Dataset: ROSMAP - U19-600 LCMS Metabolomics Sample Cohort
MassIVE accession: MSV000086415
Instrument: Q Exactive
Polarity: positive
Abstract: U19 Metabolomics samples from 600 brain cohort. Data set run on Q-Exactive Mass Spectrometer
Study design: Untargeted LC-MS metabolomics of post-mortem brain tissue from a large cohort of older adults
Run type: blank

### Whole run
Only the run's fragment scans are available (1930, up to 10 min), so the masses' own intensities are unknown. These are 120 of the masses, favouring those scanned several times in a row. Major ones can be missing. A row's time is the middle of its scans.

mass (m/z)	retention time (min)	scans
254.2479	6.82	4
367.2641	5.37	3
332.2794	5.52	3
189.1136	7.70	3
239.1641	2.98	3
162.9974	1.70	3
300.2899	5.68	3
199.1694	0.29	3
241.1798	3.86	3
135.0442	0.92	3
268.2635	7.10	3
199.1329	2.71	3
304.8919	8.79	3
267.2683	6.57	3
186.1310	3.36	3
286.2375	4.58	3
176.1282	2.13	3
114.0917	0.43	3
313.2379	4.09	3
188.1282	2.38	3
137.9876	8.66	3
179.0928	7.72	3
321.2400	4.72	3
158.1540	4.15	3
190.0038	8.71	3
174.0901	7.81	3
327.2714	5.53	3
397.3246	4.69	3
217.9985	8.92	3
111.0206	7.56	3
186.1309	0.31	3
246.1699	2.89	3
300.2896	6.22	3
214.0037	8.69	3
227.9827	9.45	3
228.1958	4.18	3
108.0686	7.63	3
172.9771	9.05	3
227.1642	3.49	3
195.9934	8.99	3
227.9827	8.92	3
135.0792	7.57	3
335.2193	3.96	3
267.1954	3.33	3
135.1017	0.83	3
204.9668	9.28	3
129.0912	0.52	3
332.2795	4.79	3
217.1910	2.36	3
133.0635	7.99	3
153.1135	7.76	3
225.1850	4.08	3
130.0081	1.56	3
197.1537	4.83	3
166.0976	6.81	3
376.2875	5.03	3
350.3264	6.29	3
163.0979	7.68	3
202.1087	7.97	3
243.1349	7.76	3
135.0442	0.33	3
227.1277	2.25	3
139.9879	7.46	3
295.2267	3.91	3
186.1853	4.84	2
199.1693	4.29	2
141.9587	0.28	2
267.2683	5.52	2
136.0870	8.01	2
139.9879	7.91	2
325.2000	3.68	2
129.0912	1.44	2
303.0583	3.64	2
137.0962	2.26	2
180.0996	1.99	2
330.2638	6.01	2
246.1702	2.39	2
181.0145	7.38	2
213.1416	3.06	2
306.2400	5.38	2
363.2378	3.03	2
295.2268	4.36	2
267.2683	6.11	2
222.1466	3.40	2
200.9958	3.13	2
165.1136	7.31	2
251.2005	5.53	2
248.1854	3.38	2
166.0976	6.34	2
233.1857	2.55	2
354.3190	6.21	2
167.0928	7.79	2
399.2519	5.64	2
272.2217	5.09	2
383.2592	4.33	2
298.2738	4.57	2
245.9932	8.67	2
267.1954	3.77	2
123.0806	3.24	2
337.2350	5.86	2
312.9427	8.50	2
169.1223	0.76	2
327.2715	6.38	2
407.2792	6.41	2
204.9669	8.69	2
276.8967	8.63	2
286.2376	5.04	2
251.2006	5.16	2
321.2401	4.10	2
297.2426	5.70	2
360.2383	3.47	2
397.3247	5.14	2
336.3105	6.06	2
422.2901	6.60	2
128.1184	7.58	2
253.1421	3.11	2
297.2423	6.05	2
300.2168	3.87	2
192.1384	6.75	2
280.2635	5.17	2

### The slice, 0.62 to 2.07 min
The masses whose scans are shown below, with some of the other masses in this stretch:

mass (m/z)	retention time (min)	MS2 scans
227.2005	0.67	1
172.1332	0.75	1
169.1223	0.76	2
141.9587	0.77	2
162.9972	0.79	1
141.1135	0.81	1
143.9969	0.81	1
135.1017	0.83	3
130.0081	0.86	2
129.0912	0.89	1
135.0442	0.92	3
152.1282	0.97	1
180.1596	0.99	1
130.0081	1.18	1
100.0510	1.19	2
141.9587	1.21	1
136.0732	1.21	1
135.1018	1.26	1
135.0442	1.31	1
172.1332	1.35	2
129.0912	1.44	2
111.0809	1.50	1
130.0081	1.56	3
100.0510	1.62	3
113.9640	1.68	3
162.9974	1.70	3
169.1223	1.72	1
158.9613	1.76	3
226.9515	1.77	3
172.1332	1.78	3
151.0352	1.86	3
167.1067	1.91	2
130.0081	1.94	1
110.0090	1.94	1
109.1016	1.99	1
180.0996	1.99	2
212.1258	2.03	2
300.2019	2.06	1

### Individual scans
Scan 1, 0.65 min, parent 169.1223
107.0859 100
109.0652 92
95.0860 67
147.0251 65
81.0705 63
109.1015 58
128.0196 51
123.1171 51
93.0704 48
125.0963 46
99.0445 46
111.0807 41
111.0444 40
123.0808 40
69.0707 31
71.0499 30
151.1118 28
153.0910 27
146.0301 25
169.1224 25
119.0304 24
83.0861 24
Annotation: The ion is C10H17O2+.
Peak assignments: 169.1224: precursor; 153.0910: C9H13O2+ (loss of CH4); 151.1118: C10H15O+ (loss of H2O); 125.0963: C8H13O+ (loss of C2H4O); 123.1171: C9H15+ (loss of CH2O2); 123.0808: C8H11O+ (loss of C2H6O); 111.0807: C7H11O+ (loss of C3H6O); 111.0444: C6H7O2+ (loss of C4H10); 109.1015: C8H13+ (loss of C2H4O2); 109.0652: C7H9O+ (loss of C3H8O); 107.0859: C8H11+ (loss of C2H6O2); 99.0445: C5H7O2+ (loss of C5H10); 95.0860: C7H11+ (loss of C3H6O2); 93.0704: C7H9+ (loss of C3H8O2); 83.0861: C6H11+ (loss of C4H6O2); 81.0705: C6H9+ (loss of C4H8O2); 71.0499: C4H7O+ (loss of C6H10O); 69.0707: C5H9+

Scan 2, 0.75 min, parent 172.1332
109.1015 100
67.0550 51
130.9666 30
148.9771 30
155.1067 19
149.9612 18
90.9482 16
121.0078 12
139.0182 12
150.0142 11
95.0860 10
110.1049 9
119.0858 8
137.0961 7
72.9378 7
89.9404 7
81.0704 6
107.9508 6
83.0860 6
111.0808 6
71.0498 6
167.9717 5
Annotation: Ion C9H18NO2+, likely [M+NH4]+ of C9H14O2; structure open.
Peak assignments: 155.1067: C9H15O2+ (loss of NH3); 137.0961: C9H13O+ (loss of H2O + NH3); 119.0858: C9H11+ (loss of 2 H2O + NH3); 111.0808: C7H11O+ (loss of C2H7NO); 109.1015: C8H13+ (loss of CH5NO2); 95.0860: C7H11+ (loss of C2H7NO2); 83.0860: C6H11+ (loss of C3H7NO2); 81.0704: C6H9+ (loss of C3H9NO2); 71.0498: C4H7O+; 67.0550: C5H7+

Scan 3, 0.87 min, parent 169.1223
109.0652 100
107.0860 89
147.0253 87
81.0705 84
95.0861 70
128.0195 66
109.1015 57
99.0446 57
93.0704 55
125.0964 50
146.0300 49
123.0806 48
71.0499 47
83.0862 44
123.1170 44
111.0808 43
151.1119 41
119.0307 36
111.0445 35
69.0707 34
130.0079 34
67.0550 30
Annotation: The ion is C10H17O2+.
Peak assignments: 151.1119: C10H15O+ (loss of H2O); 125.0964: C8H13O+ (loss of C2H4O); 123.1170: C9H15+ (loss of CH2O2); 123.0806: C8H11O+ (loss of C2H6O); 111.0808: C7H11O+ (loss of C3H6O); 111.0445: C6H7O2+ (loss of C4H10); 109.1015: C8H13+ (loss of C2H4O2); 109.0652: C7H9O+ (loss of C3H8O); 107.0860: C8H11+ (loss of C2H6O2); 99.0446: C5H7O2+ (loss of C5H10); 95.0861: C7H11+ (loss of C3H6O2); 93.0704: C7H9+ (loss of C3H8O2); 83.0862: C6H11+ (loss of C4H6O2); 81.0705: C6H9+ (loss of C4H8O2); 71.0499: C4H7O+ (loss of C6H10O); 69.0707: C5H9+; 67.0550: C5H7+

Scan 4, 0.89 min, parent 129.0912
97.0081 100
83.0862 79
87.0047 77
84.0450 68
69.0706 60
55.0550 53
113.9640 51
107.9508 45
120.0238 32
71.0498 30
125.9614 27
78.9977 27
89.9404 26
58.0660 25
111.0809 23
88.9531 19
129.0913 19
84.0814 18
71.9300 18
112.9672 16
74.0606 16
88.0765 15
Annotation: Precursor loses H2O to 111.0809, CH2O2 to 83.0862, C2H4O2 to 69.0706. Low-mass fragments fit 111.0809 C7H11O+, 88.0765 C4H10NO+, 84.0814 C5H10N+, 84.0450 C4H6NO+, 83.0862 C6H11+, 74.0606 C3H8NO+, 71.0498 C4H7O+, 69.0706 C5H9+. Often a marker: 84.0814 (lysine or pipecolate immonium), 84.0450 (glutamate or glutamine fragment); isomers are possible.

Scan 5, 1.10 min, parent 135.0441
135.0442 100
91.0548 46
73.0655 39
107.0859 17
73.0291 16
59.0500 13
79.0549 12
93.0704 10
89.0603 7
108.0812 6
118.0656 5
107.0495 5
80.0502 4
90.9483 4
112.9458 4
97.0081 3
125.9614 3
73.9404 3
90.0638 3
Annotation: The ion is C8H7O2+.

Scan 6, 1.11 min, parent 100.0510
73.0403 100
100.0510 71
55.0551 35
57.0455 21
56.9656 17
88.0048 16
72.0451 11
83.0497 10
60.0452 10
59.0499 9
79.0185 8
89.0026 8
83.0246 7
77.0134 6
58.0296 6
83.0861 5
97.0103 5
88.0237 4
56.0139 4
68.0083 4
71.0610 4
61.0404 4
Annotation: Ion C3H6N3O+, likely [M+H]+ of C3H5N3O; structure open.
Chance of each structure for C3H5N3O [M+H]+: cyanomethylurea, N#CCNC(N)=O, p=16%; 5-amino-1H-imidazol-4-ol, Nc1[nH]cnc1O, p=7%; N=C1OC(=N)C1N (in silico), p=6%; 4-amino-1,3-dihydroimidazol-2-one, Nc1c[nH]c(=O)[nH]1, p=5%; 2,5-dihydro-1H-1,3,5-triazin-6-one, O=C1NC=NCN1, p=5%; none of these, p=61%
Peak assignments: 100.0510: precursor; 83.0246: C3H3N2O+ (loss of NH3); 73.0403: C2H5N2O+ (loss of HCN); 60.0452: C2H6NO+ (loss of CN2); 58.0296: C2H4NO+ (loss of CH2N2); 57.0455: C2H5N2+ (loss of HNCO); 56.0139: C2H2NO+ (loss of CH4N2)

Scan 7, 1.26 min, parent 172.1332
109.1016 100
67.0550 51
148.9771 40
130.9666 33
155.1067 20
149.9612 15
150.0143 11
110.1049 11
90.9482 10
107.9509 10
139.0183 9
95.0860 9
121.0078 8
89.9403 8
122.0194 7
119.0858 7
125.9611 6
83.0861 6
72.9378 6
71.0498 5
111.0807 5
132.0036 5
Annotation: Ion C9H18NO2+, likely [M+NH4]+ of C9H14O2; structure open.
Peak assignments: 155.1067: C9H15O2+ (loss of NH3); 119.0858: C9H11+ (loss of 2 H2O + NH3); 111.0807: C7H11O+ (loss of C2H7NO); 109.1016: C8H13+ (loss of CH5NO2); 95.0860: C7H11+ (loss of C2H7NO2); 83.0861: C6H11+ (loss of C3H7NO2); 71.0498: C4H7O+; 67.0550: C5H7+

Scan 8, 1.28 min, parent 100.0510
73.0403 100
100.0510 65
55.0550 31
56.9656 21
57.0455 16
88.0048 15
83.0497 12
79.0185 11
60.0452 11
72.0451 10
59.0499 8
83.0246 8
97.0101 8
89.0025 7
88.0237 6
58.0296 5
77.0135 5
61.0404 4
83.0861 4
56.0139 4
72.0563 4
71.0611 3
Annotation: Ion C3H6N3O+, likely [M+H]+ of C3H5N3O; structure open.
Chance of each structure for C3H5N3O [M+H]+: cyanomethylurea, N#CCNC(N)=O, p=16%; 5-amino-1H-imidazol-4-ol, Nc1[nH]cnc1O, p=7%; N=C1OC(=N)C1N (in silico), p=6%; 4-amino-1,3-dihydroimidazol-2-one, Nc1c[nH]c(=O)[nH]1, p=5%; 2,5-dihydro-1H-1,3,5-triazin-6-one, O=C1NC=NCN1, p=5%; none of these, p=61%
Peak assignments: 100.0510: precursor; 83.0246: C3H3N2O+ (loss of NH3); 73.0403: C2H5N2O+ (loss of HCN); 60.0452: C2H6NO+ (loss of CN2); 58.0296: C2H4NO+ (loss of CH2N2); 57.0455: C2H5N2+ (loss of HNCO)

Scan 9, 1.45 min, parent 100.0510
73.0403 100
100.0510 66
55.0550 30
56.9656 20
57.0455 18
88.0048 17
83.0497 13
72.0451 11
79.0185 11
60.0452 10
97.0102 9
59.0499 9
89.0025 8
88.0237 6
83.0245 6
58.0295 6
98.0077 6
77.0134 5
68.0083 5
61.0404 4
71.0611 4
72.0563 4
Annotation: Ion C3H6N3O+, likely [M+H]+ of C3H5N3O; structure open.
Chance of each structure for C3H5N3O [M+H]+: cyanomethylurea, N#CCNC(N)=O, p=15%; 5-amino-1H-imidazol-4-ol, Nc1[nH]cnc1O, p=7%; N=C1OC(=N)C1N (in silico), p=6%; 4-amino-1,3-dihydroimidazol-2-one, Nc1c[nH]c(=O)[nH]1, p=5%; 2,5-dihydro-1H-1,3,5-triazin-6-one, O=C1NC=NCN1, p=5%; none of these, p=62%
Peak assignments: 100.0510: precursor; 83.0245: C3H3N2O+ (loss of NH3); 73.0403: C2H5N2O+ (loss of HCN); 60.0452: C2H6NO+ (loss of CN2); 58.0295: C2H4NO+ (loss of CH2N2); 57.0455: C2H5N2+ (loss of HNCO)

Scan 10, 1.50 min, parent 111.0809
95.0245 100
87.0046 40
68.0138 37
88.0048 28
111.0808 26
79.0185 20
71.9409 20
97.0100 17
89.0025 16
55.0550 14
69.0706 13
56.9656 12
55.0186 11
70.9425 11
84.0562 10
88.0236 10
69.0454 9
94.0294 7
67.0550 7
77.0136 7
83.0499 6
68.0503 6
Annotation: Tentative composition C7H11O+. This ion alone may not settle the call. Some main peaks are unassigned, so the spectrum may be mixed.

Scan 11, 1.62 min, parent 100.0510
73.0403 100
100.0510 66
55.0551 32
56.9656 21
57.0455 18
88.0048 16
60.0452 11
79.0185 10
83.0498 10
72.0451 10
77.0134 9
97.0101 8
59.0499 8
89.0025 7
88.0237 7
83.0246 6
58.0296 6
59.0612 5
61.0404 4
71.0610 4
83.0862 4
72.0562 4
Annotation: Ion C3H6N3O+, likely [M+H]+ of C3H5N3O; structure open.
Chance of each structure for C3H5N3O [M+H]+: cyanomethylurea, N#CCNC(N)=O, p=15%; 5-amino-1H-imidazol-4-ol, Nc1[nH]cnc1O, p=7%; N=C1OC(=N)C1N (in silico), p=6%; 4-amino-1,3-dihydroimidazol-2-one, Nc1c[nH]c(=O)[nH]1, p=5%; 2,5-dihydro-1H-1,3,5-triazin-6-one, O=C1NC=NCN1, p=5%; none of these, p=62%
Peak assignments: 100.0510: precursor; 83.0246: C3H3N2O+ (loss of NH3); 73.0403: C2H5N2O+ (loss of HCN); 60.0452: C2H6NO+ (loss of CN2); 58.0296: C2H4NO+ (loss of CH2N2); 57.0455: C2H5N2+ (loss of HNCO)

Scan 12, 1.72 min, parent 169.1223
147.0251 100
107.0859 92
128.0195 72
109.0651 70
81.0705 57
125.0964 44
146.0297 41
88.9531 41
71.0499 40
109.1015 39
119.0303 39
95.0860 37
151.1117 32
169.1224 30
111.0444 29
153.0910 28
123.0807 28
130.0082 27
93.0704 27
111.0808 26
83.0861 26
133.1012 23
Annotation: Ion C10H17O2+, likely [M+H]+ of C10H16O2; structure open.
Peak assignments: 169.1224: precursor; 153.0910: C9H13O2+ (loss of CH4); 151.1117: C10H15O+ (loss of H2O); 133.1012: C10H13+ (loss of 2 H2O); 125.0964: C8H13O+ (loss of C2H4O); 123.0807: C8H11O+ (loss of C2H6O); 111.0808: C7H11O+ (loss of C3H6O); 111.0444: C6H7O2+ (loss of C4H10); 109.1015: C8H13+ (loss of C2H4O2); 109.0651: C7H9O+ (loss of C3H8O); 107.0859: C8H11+ (loss of C2H6O2); 95.0860: C7H11+ (loss of C3H6O2); 93.0704: C7H9+ (loss of C3H8O2); 83.0861: C6H11+ (loss of C4H6O2); 81.0705: C6H9+ (loss of C4H8O2); 71.0499: C4H7O+ (loss of C6H10O)

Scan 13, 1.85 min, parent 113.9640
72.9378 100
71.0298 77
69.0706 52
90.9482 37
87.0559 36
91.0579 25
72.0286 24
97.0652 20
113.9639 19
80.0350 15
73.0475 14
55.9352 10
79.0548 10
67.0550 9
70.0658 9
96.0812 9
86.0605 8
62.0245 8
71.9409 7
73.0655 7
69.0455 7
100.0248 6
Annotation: Probably not a sample metabolite as such: iron adduct ion, FeC2H4NO+.

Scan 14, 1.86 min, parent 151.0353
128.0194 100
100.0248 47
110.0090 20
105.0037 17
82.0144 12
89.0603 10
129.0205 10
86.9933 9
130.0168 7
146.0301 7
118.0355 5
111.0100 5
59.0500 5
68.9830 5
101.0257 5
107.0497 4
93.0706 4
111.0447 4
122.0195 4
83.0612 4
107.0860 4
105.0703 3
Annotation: Probably not a sample metabolite as such: magnesium adduct ion, MgC5H7N2O2+.

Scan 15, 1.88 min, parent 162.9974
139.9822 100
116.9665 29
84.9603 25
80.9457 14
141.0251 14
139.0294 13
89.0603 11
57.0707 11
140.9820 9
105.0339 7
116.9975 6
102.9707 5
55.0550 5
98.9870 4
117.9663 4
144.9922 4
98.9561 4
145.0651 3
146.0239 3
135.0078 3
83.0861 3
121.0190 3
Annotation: Likely inorganic or metal-containing ion. A better scan would help confirm this.

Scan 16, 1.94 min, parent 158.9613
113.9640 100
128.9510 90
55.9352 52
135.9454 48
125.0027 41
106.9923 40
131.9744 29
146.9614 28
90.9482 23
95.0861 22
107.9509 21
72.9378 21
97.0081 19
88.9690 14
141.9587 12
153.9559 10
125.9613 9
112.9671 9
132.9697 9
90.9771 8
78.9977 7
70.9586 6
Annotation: Likely salt cluster ion.

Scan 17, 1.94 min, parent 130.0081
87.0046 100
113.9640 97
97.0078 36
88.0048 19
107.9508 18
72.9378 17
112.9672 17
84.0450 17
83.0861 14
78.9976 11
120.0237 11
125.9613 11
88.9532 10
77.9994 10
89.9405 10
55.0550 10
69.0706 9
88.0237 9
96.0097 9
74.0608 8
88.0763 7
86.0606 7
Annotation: Not annotated.

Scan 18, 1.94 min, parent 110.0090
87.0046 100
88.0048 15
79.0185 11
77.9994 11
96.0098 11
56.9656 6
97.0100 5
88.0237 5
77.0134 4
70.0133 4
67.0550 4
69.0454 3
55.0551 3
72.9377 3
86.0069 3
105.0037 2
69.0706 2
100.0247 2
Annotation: Probably not a sample metabolite as such: magnesium adduct ion, MgC3H4NO2+.

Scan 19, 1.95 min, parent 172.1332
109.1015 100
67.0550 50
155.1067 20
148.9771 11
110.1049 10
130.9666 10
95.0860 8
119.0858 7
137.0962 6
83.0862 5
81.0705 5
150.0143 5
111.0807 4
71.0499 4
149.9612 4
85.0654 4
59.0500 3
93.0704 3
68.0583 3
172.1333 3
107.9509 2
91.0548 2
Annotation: Ion C9H18NO2+, likely [M+NH4]+ of C9H14O2; structure open.
Peak assignments: 172.1333: precursor; 155.1067: C9H15O2+ (loss of NH3); 137.0962: C9H13O+ (loss of H2O + NH3); 119.0858: C9H11+ (loss of 2 H2O + NH3); 111.0807: C7H11O+ (loss of C2H7NO); 109.1015: C8H13+ (loss of CH5NO2); 95.0860: C7H11+ (loss of C2H7NO2); 83.0862: C6H11+ (loss of C3H7NO2); 81.0705: C6H9+ (loss of C3H9NO2); 67.0550: C5H7+

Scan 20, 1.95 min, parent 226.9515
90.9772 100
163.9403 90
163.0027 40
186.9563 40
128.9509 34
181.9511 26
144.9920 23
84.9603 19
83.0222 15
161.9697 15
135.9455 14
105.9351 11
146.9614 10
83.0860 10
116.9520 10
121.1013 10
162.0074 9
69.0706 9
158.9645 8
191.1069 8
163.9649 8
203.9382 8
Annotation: Likely salt cluster ion.

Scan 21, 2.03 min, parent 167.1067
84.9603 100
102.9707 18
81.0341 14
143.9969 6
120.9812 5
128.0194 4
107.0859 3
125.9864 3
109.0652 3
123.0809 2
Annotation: Tentative composition C10H15O2+. Some main peaks are unassigned, so the spectrum may be mixed.

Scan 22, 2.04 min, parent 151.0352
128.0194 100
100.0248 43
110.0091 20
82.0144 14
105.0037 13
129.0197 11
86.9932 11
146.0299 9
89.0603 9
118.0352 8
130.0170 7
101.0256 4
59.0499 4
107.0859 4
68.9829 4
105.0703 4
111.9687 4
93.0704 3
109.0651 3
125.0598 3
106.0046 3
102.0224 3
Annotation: Probably not a sample metabolite as such: magnesium adduct ion, MgC5H7N2O2+.

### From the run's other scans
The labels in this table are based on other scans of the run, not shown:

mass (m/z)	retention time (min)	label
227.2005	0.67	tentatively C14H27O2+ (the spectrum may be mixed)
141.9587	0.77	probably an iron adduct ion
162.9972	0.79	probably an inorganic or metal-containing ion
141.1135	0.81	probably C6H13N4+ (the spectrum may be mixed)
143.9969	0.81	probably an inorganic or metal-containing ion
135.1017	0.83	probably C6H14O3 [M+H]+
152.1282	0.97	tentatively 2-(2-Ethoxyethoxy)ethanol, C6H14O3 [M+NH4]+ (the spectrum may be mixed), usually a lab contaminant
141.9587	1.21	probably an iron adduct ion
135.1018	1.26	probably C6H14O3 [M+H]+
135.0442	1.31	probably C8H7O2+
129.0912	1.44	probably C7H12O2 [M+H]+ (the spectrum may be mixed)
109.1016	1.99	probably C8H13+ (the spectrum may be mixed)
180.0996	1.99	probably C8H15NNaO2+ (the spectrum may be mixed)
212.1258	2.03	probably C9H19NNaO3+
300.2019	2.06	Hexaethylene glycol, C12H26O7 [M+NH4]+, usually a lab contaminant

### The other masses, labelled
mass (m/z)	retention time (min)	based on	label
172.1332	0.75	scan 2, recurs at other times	probably C9H14O2 [M+NH4]+ (perhaps background, or a peak's tail)
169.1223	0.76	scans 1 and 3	C10H17O2+
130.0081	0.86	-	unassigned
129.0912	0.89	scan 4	unassigned
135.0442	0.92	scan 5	probably C8H7O2+
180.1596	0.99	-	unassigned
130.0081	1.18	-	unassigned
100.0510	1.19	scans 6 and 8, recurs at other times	probably C3H5N3O [M+H]+ (perhaps background, or a peak's tail)
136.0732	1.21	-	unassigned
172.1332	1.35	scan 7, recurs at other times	probably C9H14O2 [M+NH4]+ (perhaps background, or a peak's tail)
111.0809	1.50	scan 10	tentatively C7H11O+ (the spectrum may be mixed)
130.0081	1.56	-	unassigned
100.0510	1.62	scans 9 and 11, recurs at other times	probably C3H5N3O [M+H]+ (perhaps background, or a peak's tail)
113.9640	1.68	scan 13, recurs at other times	probably an iron adduct ion (perhaps background, or a peak's tail)
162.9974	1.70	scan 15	probably an inorganic or metal-containing ion
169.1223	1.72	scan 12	probably C10H16O2 [M+H]+
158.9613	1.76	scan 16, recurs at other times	probably a salt cluster ion (perhaps background, or a peak's tail)
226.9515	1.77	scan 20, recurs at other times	probably a salt cluster ion (perhaps background, or a peak's tail)
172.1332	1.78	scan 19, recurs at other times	probably C9H14O2 [M+NH4]+ (perhaps background, or a peak's tail)
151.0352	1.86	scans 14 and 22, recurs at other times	probably a magnesium adduct ion (perhaps background, or a peak's tail)
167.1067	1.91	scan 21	tentatively C10H15O2+ (the spectrum may be mixed)
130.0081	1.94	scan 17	unassigned
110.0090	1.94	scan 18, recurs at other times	probably a magnesium adduct ion (perhaps background, or a peak's tail)